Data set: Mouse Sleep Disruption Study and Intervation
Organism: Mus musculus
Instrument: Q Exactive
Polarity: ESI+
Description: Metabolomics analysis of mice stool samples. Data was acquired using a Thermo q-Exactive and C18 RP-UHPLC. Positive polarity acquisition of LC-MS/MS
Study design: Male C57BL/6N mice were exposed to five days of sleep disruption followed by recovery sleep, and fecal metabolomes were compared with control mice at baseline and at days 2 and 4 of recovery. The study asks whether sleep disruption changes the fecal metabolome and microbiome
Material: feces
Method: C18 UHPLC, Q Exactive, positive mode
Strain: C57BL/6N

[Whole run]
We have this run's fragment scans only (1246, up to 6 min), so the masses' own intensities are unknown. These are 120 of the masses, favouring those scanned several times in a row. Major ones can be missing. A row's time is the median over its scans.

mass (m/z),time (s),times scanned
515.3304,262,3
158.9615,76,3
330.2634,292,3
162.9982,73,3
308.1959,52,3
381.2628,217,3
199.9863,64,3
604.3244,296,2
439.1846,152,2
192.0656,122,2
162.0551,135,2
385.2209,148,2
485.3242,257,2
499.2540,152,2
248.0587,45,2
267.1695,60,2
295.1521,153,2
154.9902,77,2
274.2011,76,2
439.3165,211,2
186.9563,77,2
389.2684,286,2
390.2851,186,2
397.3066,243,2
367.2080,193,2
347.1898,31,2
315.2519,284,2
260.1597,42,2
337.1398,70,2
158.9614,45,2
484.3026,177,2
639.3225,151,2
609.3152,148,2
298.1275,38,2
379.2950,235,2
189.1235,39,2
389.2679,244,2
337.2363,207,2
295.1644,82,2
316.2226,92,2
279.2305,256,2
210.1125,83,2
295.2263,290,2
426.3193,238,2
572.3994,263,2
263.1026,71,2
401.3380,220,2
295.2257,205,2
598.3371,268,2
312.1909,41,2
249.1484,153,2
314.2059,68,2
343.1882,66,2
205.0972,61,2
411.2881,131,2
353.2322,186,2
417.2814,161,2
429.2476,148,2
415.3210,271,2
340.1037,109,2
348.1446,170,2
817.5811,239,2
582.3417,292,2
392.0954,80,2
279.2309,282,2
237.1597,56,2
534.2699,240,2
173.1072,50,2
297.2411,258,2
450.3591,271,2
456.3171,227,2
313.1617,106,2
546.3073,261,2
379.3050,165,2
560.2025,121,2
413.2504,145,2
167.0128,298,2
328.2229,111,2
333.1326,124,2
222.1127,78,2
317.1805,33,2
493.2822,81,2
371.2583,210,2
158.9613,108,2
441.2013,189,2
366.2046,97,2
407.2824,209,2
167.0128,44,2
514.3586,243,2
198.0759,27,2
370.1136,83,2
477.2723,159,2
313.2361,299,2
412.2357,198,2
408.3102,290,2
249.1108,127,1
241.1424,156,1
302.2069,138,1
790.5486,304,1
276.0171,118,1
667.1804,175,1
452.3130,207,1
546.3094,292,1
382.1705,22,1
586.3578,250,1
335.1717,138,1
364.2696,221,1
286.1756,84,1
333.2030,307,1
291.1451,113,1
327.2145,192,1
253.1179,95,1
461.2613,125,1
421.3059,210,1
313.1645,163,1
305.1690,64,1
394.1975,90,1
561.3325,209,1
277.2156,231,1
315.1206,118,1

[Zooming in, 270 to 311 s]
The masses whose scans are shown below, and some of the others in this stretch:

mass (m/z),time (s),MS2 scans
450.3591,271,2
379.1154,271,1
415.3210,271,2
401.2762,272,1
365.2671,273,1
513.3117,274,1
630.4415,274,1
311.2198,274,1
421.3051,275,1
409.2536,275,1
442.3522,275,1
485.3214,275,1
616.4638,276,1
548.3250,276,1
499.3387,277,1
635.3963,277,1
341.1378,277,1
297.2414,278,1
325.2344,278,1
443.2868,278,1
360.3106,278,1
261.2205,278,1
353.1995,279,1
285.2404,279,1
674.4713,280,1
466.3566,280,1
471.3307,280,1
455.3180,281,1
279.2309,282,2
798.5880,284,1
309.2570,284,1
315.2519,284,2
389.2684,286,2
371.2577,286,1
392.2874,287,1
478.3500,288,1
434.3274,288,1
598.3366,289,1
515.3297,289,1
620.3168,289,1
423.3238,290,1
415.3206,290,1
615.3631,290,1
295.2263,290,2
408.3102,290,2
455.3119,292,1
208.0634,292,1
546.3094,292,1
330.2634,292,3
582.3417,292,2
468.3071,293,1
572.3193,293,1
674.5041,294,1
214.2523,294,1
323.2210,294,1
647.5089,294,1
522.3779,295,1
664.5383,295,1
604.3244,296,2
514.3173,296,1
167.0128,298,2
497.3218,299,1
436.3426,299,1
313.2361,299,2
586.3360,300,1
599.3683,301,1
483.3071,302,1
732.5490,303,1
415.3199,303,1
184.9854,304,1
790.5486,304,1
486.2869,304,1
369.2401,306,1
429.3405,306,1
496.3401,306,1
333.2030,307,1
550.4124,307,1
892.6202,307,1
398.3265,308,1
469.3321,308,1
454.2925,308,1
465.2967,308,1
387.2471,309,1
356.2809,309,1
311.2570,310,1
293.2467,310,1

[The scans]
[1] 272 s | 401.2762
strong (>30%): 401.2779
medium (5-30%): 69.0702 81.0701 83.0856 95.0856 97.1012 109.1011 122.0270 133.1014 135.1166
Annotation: Best ion formula, uncertain: C22H38N2NaO3+. Another ion of the same compound would help confirm this.
Annotated peaks:
69.0702 C5H9+
81.0701 C6H9+
83.0856 C6H11+
95.0856 C7H11+
97.1012 C7H13+
109.1011 C8H13+
133.1014 C10H13+
135.1166 C10H15+
401.2779 precursor

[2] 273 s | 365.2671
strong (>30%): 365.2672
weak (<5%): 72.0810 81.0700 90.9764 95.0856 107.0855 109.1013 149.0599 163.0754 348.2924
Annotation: Best ion formula, uncertain: C22H37O4+.
Structure candidates for C22H36O4 [M+H]+, most likely first:
COC(=O)C1CCC2C3(C)CCCC(C)(C)C3CCC23C(OC)OCC13 0.06
CCCCCC=CCCCCCCCCC(=O)C1=C(O)CCC(O)C1=O 0.04
none of these 0.90
Annotated peaks:
81.0700 C6H9+
95.0856 C7H11+
107.0855 C8H11+
109.1013 C8H13+
149.0599 C9H9O2+
163.0754 C10H11O2+
365.2672 precursor

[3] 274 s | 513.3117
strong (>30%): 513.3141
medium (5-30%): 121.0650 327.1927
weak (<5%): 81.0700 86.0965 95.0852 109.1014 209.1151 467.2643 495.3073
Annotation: Fragments with one fitting formula: 109.1014 C8H13+, 95.0852 C7H11+, 86.0965 C5H12N+, 81.0700 C6H9+. Formula: undetermined. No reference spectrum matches.

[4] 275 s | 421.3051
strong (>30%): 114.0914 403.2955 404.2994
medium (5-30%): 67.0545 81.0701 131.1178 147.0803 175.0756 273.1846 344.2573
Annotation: Ion C24H41N2O4+, likely [M+H]+ of C24H40N2O4; structure open.
Annotated peaks:
67.0545 C5H7+
81.0701 C6H9+
114.0914 C6H12NO+
131.1178 C6H15N2O+
147.0803 C10H11O+
175.0756 C11H11O2+
273.1846 C18H25O2+
344.2573 C22H34NO2+ (loss of C2H7NO2)
403.2955 C24H39N2O3+ (loss of H2O)

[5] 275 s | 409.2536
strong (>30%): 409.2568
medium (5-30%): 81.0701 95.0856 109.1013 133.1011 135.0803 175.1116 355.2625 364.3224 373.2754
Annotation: Best ion formula, uncertain: C21H38NaO6+. Another ion of the same compound would help confirm this.
Annotated peaks:
81.0701 C6H9+
95.0856 C7H11+
109.1013 C8H13+
133.1011 C10H13+
135.0803 C9H11O+
175.1116 C12H15O+
409.2568 precursor

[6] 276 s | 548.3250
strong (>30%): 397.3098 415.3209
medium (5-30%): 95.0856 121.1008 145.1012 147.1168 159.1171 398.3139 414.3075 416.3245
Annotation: Ion C27H50NO8S+, likely [M+NH4]+ of C27H46O8S; structure open.

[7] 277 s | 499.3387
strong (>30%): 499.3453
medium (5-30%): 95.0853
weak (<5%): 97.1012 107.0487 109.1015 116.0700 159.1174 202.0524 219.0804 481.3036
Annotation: Best ion formula, uncertain: C31H47O5+. A better scan would help confirm this.
Structure candidates, most likely first:
Fusidic acid, CC(=O)OC1CC2(C)C(CC(O)C3C4(C)CCC(O)C(C)C4CCC32C)C1=C(CCC=C(C)C)C(=O)O as [M+H-H2O]+ 0.11
CC(=O)OC1CC2(C)C(CC=C3C4(C)CCC(O)C(C)C4CCC32C)C1=C(CCC=C(C)C)C(=O)O as [M+H]+ 0.07
CC(=O)OC1CCC2(C)C(CCC3(C)C4CCC5(C(=O)O)CC(=O)C(C(C)C)=C5C4CCC32)C1(C)C as [M+H]+ 0.03
none of these 0.79
Annotated peaks:
95.0853 C7H11+
97.1012 C7H13+
107.0487 C7H7O+
109.1015 C8H13+
159.1174 C12H15+
219.0804 C16H11O+
499.3453 precursor

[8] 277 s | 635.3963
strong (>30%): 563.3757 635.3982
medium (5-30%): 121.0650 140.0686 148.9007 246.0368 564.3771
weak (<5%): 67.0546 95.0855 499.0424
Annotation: Best ion formula, uncertain: C36H57O9+. What was isolated is the M+2 isotope of that ion.

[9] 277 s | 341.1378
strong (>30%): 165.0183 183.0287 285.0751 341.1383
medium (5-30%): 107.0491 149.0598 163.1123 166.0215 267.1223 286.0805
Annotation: Likely 6-Prenylnaringenin, CC(C)=CCc1c(O)cc2c(c1O)C(=O)CC(c1ccc(O)cc1)O2 or a close isomer (C20H20O5, [M+H]+). Class: Flavonoids.
Annotated peaks:
107.0491 C7H7O+
149.0598 C9H9O2+
163.1123 C11H15O+
165.0183 C8H5O4+
183.0287 C8H7O5+
285.0751 C16H13O5+ (loss of C4H8)
341.1383 precursor

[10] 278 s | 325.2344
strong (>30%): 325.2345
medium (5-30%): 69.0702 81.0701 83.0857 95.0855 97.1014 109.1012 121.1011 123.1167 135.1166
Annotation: Best ion formula, uncertain: C17H34NaO4+.
Annotated peaks:
69.0702 C5H9+
81.0701 C6H9+
83.0857 C6H11+
95.0855 C7H11+
97.1014 C7H13+
109.1012 C8H13+
121.1011 C9H13+
123.1167 C9H15+
135.1166 C10H15+
325.2345 precursor

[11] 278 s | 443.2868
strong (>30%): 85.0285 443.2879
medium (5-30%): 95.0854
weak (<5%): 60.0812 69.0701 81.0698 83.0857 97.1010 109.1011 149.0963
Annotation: Appears at about the same time as scan 4, and together they fit one molecule, C24H40N2O4, as [M+H]+ there and [M+Na]+ here. That would make the ion C24H40N2NaO4+.
Annotated peaks:
60.0812 C3H10N+
69.0701 C5H9+
81.0698 C6H9+
83.0857 C6H11+
85.0285 C4H5O2+
95.0854 C7H11+
97.1010 C7H13+
109.1011 C8H13+
149.0963 C10H13O+
443.2879 precursor

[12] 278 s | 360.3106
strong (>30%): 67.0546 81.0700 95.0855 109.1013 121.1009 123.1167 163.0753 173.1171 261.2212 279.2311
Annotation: Ion C20H42NO4+, likely [M+NH4]+ of C20H38O4; structure open.
Annotated peaks:
67.0546 C5H7+
81.0700 C6H9+
95.0855 C7H11+
109.1013 C8H13+
121.1009 C9H13+
123.1167 C9H15+
173.1171 C9H17O3+
261.2212 C18H29O+
279.2311 C18H31O2+

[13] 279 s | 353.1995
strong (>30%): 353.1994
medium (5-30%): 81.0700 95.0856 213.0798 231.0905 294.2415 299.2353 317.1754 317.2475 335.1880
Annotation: Neutral losses: H2O to 335.1880. Fragments with one fitting formula: 95.0856 C7H11+, 81.0700 C6H9+. Formula: undetermined. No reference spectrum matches.

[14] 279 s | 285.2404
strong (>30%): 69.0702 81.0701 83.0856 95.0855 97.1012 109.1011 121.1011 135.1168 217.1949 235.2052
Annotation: Ion formula C17H33O3+; adduct and structure open. Class: Fatty Acyls.
Annotated peaks:
69.0702 C5H9+
81.0701 C6H9+
83.0856 C6H11+
95.0855 C7H11+
97.1012 C7H13+
109.1011 C8H13+
121.1011 C9H13+
135.1168 C10H15+
217.1949 C16H25+
235.2052 C16H27O+

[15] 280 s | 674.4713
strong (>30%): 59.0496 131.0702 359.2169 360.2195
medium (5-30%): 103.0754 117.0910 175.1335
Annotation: Fragments with one fitting formula: 59.0496 C3H7O+. Ranked ion formulas (unconfirmed): C36H69NO8P+ 0.23. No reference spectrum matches.

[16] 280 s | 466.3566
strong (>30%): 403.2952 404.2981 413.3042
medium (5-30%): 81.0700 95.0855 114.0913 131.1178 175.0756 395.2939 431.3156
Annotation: Fragments with one fitting formula: 95.0855 C7H11+, 81.0700 C6H9+. Formula: undetermined. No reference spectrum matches.

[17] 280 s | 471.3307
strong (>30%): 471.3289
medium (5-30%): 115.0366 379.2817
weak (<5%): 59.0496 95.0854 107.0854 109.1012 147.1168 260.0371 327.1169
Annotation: Fragments with one fitting formula: 147.1168 C11H15+, 109.1012 C8H13+, 107.0854 C8H11+, 95.0854 C7H11+, 59.0496 C3H7O+. Formula: undetermined. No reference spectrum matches.

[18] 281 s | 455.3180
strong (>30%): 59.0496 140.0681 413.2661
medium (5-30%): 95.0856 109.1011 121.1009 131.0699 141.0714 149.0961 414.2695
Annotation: Ion formula C29H43O4+; adduct and structure open. A better scan would help confirm this.
Annotated peaks:
59.0496 C3H7O+
95.0856 C7H11+
109.1011 C8H13+
121.1009 C9H13+
131.0699 C6H11O3+
149.0961 C10H13O+
413.2661 C26H37O4+ (loss of C3H6)

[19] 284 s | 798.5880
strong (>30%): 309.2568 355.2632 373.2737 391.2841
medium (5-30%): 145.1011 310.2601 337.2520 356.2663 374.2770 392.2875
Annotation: Likely 12-Ketolithocholic acid, CC(CCC(=O)O)C1CCC2C3CCC4CC(O)CCC4(C)C3CC(=O)C12C or a close isomer (C24H38O4, [2M+NH4]+). Class: Steroids and steroid derivatives. Another ion of the same compound would help confirm this.
Annotated peaks:
145.1011 C11H13+
309.2568 C23H33+
337.2520 C24H33O+
355.2632 C24H35O2+
373.2737 C24H37O3+
391.2841 C24H39O4+

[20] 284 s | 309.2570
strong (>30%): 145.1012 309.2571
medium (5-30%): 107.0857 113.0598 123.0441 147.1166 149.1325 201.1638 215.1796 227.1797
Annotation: Best ion formula, uncertain: C23H33+.
Annotated peaks:
107.0857 C8H11+
145.1012 C11H13+
147.1166 C11H15+
149.1325 C11H17+
201.1638 C15H21+
215.1796 C16H23+ (loss of C7H10)
227.1797 C17H23+ (loss of C6H10)
309.2571 precursor

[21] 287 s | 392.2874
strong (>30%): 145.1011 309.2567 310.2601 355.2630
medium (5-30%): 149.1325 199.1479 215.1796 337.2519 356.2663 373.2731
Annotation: Likely 12-Ketolithocholic acid, CC(CCC(=O)O)C1CCC2C3CCC4CC(O)CCC4(C)C3CC(=O)C12C or a close isomer (C24H38O4, [M+H]+). What was isolated is the M+1 isotope of that ion.

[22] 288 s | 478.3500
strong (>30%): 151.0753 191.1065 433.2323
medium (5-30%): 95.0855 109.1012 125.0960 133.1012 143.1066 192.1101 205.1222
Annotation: Ion C28H48NO5+, likely [M+NH4]+ of C28H44O5; structure open. Class: Prenol lipids. A better scan would help confirm this.
Annotated peaks:
95.0855 C7H11+
109.1012 C8H13+
125.0960 C8H13O+
133.1012 C10H13+
143.1066 C8H15O2+
151.0753 C9H11O2+
191.1065 C12H15O2+
205.1222 C13H17O2+

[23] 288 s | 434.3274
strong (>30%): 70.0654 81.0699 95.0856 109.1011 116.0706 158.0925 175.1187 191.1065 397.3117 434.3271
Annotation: Ion formula C26H44NO4+; adduct and structure open. A better scan would help confirm this.
Annotated peaks:
81.0699 C6H9+
95.0856 C7H11+
109.1011 C8H13+
191.1065 C12H15O2+
434.3271 precursor

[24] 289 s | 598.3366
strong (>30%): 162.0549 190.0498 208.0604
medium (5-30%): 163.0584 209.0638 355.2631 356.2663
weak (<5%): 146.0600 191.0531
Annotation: Formula: undetermined. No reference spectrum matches. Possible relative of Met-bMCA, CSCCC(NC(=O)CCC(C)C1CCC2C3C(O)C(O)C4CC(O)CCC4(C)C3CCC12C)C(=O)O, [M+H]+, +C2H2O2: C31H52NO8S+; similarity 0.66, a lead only.

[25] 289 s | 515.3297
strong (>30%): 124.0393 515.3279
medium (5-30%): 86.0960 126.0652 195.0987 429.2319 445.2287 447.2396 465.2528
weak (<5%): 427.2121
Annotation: Fragments with one fitting formula: 86.0960 C5H12N+. Formula: undetermined. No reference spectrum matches.

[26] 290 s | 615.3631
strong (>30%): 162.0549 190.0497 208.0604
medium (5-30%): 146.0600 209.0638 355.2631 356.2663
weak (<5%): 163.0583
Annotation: Best ion formula, uncertain: C34H51N2O8+.
Annotated peaks:
146.0600 C9H8NO+
162.0549 C9H8NO2+
190.0497 C10H8NO3+
208.0604 C10H10NO4+
355.2631 C24H35O2+

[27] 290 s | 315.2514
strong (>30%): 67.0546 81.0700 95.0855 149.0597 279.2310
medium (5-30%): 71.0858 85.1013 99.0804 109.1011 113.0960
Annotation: Ion C18H35O4+, likely [M+H]+ of C18H34O4; structure open. Class: Fatty Acyls.
Annotated peaks:
67.0546 C5H7+
71.0858 C5H11+
81.0700 C6H9+
85.1013 C6H13+
95.0855 C7H11+
99.0804 C6H11O+
109.1011 C8H13+
113.0960 C7H13O+
279.2310 C18H31O2+ (loss of 2 H2O)

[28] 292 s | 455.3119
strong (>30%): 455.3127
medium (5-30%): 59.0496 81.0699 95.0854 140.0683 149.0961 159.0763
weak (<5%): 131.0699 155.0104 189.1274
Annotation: Best ion formula, uncertain: C29H43O4+. A better scan would help confirm this.
Annotated peaks:
59.0496 C3H7O+
81.0699 C6H9+
95.0854 C7H11+
131.0699 C6H11O3+
149.0961 C10H13O+
189.1274 C13H17O+
455.3127 precursor

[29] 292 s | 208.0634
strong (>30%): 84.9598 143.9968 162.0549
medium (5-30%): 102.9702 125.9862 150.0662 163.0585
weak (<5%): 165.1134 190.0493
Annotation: Reads as calcium adduct ion (CaC7H12N4O+).

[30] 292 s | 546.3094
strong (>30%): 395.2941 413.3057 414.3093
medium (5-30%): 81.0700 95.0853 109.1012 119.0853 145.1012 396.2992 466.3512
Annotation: Best ion formula, uncertain: C27H48NO8S+. A better scan would help confirm this.
Annotated peaks:
81.0700 C6H9+
95.0853 C7H11+
109.1012 C8H13+
119.0853 C9H11+
145.1012 C11H13+
413.3057 C24H45O3S+
466.3512 C27H48NO5+ (loss of SO3)

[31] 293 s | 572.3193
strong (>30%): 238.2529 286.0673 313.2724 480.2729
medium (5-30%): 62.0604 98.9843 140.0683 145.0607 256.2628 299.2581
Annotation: Fragments with one fitting formula: 62.0604 C2H8NO+. Formula: undetermined. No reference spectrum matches.

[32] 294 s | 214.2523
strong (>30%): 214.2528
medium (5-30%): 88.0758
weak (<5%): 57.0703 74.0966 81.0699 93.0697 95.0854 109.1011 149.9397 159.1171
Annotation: Ion C14H32N+, likely [M+H]+ of C14H31N; structure open.

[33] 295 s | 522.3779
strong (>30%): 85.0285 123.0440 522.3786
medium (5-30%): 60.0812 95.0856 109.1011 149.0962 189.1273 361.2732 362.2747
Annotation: Ion C30H52NO6+, likely [M+H]+ of C30H51NO6; structure open.
Structure candidates for C30H51NO6 [M+H]+, most likely first:
C[N+](C)(C)CC(CC(=O)[O-])OC(=O)CCCCCCCCCCCCCCCCc1cc(O)cc(O)c1 (in silico) 0.13
CC(CCCCCCCCCCCCCCc1cc(O)cc(O)c1)C(=O)OC(CC(=O)[O-])C[N+](C)(C)C (in silico) 0.04
none of these 0.83
Annotated peaks:
60.0812 C3H10N+
85.0285 C4H5O2+
95.0856 C7H11+
109.1011 C8H13+
123.0440 C7H7O2+
149.0962 C10H13O+
189.1273 C13H17O+
361.2732 C23H37O3+
522.3786 precursor

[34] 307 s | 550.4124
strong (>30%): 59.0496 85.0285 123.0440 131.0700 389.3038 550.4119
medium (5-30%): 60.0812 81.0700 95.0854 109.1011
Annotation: Ion C32H56NO6+, likely [M+H]+ of C32H55NO6; structure open.
Structure candidates for C32H55NO6 [M+H]+, most likely first:
C[N+](C)(C)CC(CC(=O)[O-])OC(=O)CCCCCCCCCCCCCCCCCCc1cc(O)cc(O)c1 (in silico) 0.23
none of these 0.77
Annotated peaks:
59.0496 C3H7O+
60.0812 C3H10N+
81.0700 C6H9+
85.0285 C4H5O2+
95.0854 C7H11+
109.1011 C8H13+
123.0440 C7H7O2+
131.0700 C6H11O3+
389.3038 C25H41O3+
550.4119 precursor

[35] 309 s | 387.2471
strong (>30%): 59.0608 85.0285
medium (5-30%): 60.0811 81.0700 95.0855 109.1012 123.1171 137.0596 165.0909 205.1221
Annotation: Fragments with one fitting formula: 123.1171 C9H15+, 109.1012 C8H13+, 95.0855 C7H11+, 85.0285 C4H5O2+, 81.0700 C6H9+, 60.0811 C3H10N+, 59.0608 C2H7N2+. Ranked ion formulas (unconfirmed): C19H35N2O6+ 0.21. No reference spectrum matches.

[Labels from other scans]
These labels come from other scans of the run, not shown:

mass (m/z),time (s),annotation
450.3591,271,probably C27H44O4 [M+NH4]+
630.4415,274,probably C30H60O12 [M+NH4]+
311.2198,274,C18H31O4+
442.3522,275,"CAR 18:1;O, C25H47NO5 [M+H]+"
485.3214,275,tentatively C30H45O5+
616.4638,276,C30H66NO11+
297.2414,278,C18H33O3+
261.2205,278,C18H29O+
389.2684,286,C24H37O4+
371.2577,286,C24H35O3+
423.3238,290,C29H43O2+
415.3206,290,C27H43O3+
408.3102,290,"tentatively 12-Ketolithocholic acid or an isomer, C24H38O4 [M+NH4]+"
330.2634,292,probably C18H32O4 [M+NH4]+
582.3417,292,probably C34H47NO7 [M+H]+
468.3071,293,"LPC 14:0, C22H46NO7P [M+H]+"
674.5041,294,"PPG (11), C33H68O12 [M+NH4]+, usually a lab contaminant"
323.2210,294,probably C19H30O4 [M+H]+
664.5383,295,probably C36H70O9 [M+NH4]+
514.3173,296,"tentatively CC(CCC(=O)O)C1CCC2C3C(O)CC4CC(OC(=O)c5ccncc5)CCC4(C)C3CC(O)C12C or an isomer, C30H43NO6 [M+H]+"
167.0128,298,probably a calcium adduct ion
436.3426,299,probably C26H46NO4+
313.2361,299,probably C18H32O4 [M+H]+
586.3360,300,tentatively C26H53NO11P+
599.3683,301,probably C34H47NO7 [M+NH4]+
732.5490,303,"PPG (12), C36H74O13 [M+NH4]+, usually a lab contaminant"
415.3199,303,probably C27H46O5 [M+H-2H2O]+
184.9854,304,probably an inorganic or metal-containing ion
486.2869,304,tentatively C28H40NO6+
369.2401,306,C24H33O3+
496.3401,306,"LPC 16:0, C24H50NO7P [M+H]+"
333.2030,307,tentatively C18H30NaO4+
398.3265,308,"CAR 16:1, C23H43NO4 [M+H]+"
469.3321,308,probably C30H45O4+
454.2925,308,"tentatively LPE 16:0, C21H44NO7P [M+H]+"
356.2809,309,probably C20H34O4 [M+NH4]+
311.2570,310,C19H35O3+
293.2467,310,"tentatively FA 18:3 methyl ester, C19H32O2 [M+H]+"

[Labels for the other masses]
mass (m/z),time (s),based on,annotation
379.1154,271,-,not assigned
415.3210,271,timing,probably [M+H-H2O]+ of the molecule that gives 450.3591 (C27H44O4)
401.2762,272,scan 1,tentatively C22H38N2NaO3+
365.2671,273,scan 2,tentatively C22H37O4+
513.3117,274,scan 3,not assigned
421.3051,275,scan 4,probably C24H40N2O4 [M+H]+
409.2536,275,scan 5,tentatively C21H38NaO6+
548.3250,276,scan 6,probably C27H46O8S [M+NH4]+
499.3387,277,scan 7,tentatively C31H47O5+
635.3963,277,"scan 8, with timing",probably [M+Na]+ of the molecule that gives 630.4415 (C30H60O12)
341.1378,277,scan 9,"likely 6-Prenylnaringenin or an isomer, C20H20O5 [M+H]+"
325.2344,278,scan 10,tentatively C17H34NaO4+
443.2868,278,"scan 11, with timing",probably [M+Na]+ of the molecule that gives 421.3051 (C24H40N2O4)
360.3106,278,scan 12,probably C20H38O4 [M+NH4]+
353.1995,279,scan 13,not assigned
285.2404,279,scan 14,C17H33O3+
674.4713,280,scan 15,not assigned
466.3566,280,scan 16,not assigned
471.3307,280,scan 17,not assigned
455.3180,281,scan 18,probably C29H43O4+
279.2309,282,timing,probably [M+H-2H2O]+ of the molecule that gives 315.2519 (C18H34O4)
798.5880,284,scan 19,"likely 12-Ketolithocholic acid or an isomer, C24H38O4 [2M+NH4]+"
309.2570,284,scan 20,tentatively C23H33+
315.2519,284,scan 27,probably C18H34O4 [M+H]+
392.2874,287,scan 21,perhaps an isotope peak of C24H39O4+
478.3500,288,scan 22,probably C28H44O5 [M+NH4]+
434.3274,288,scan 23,probably C26H44NO4+
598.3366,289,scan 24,not assigned
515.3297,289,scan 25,not assigned
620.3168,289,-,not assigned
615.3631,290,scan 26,tentatively C34H51N2O8+
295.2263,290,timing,probably [M+H-H2O]+ of the molecule that gives 330.2634 (C18H32O4)
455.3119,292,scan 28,tentatively C29H43O4+
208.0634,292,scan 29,probably a calcium adduct ion
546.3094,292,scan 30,tentatively C27H48NO8S+
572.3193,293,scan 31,not assigned
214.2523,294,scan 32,probably C14H31N [M+H]+
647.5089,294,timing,probably [M+H]+ of the molecule that gives 664.5383 (C36H70O9)
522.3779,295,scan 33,probably C30H51NO6 [M+H]+
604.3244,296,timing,probably [M+Na]+ of the molecule that gives 582.3417 (C34H47NO7)
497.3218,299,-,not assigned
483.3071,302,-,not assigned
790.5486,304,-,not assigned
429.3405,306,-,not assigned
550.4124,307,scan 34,probably C32H55NO6 [M+H]+
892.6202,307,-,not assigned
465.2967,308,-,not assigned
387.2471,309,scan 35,not assigned

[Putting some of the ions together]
- At 271 s, 2 masses probably come from one molecule, C27H44O4: 450.3591 [M+NH4]+ and 415.3210 [M+H-H2O]+.
- At 274 s, 2 masses probably come from one molecule, C30H60O12: 630.4415 [M+NH4]+ and 635.3963 [M+Na]+.
- At 275 s, 2 masses probably come from one molecule, C24H40N2O4: 421.3051 [M+H]+ and 443.2868 [M+Na]+.
- At 284 s, 2 masses probably come from one molecule, C18H34O4: 315.2519 [M+H]+ and 279.2309 [M+H-2H2O]+.
- At 292 s, 2 masses probably come from one molecule, C18H32O4: 330.2634 [M+NH4]+ and 295.2263 [M+H-H2O]+.
- At 292 s, 2 masses probably come from one molecule, C34H47NO7: 582.3417 [M+H]+ and 604.3244 [M+Na]+.
- At 295 s, 2 masses probably come from one molecule, C36H70O9: 664.5383 [M+NH4]+ and 647.5089 [M+H]+.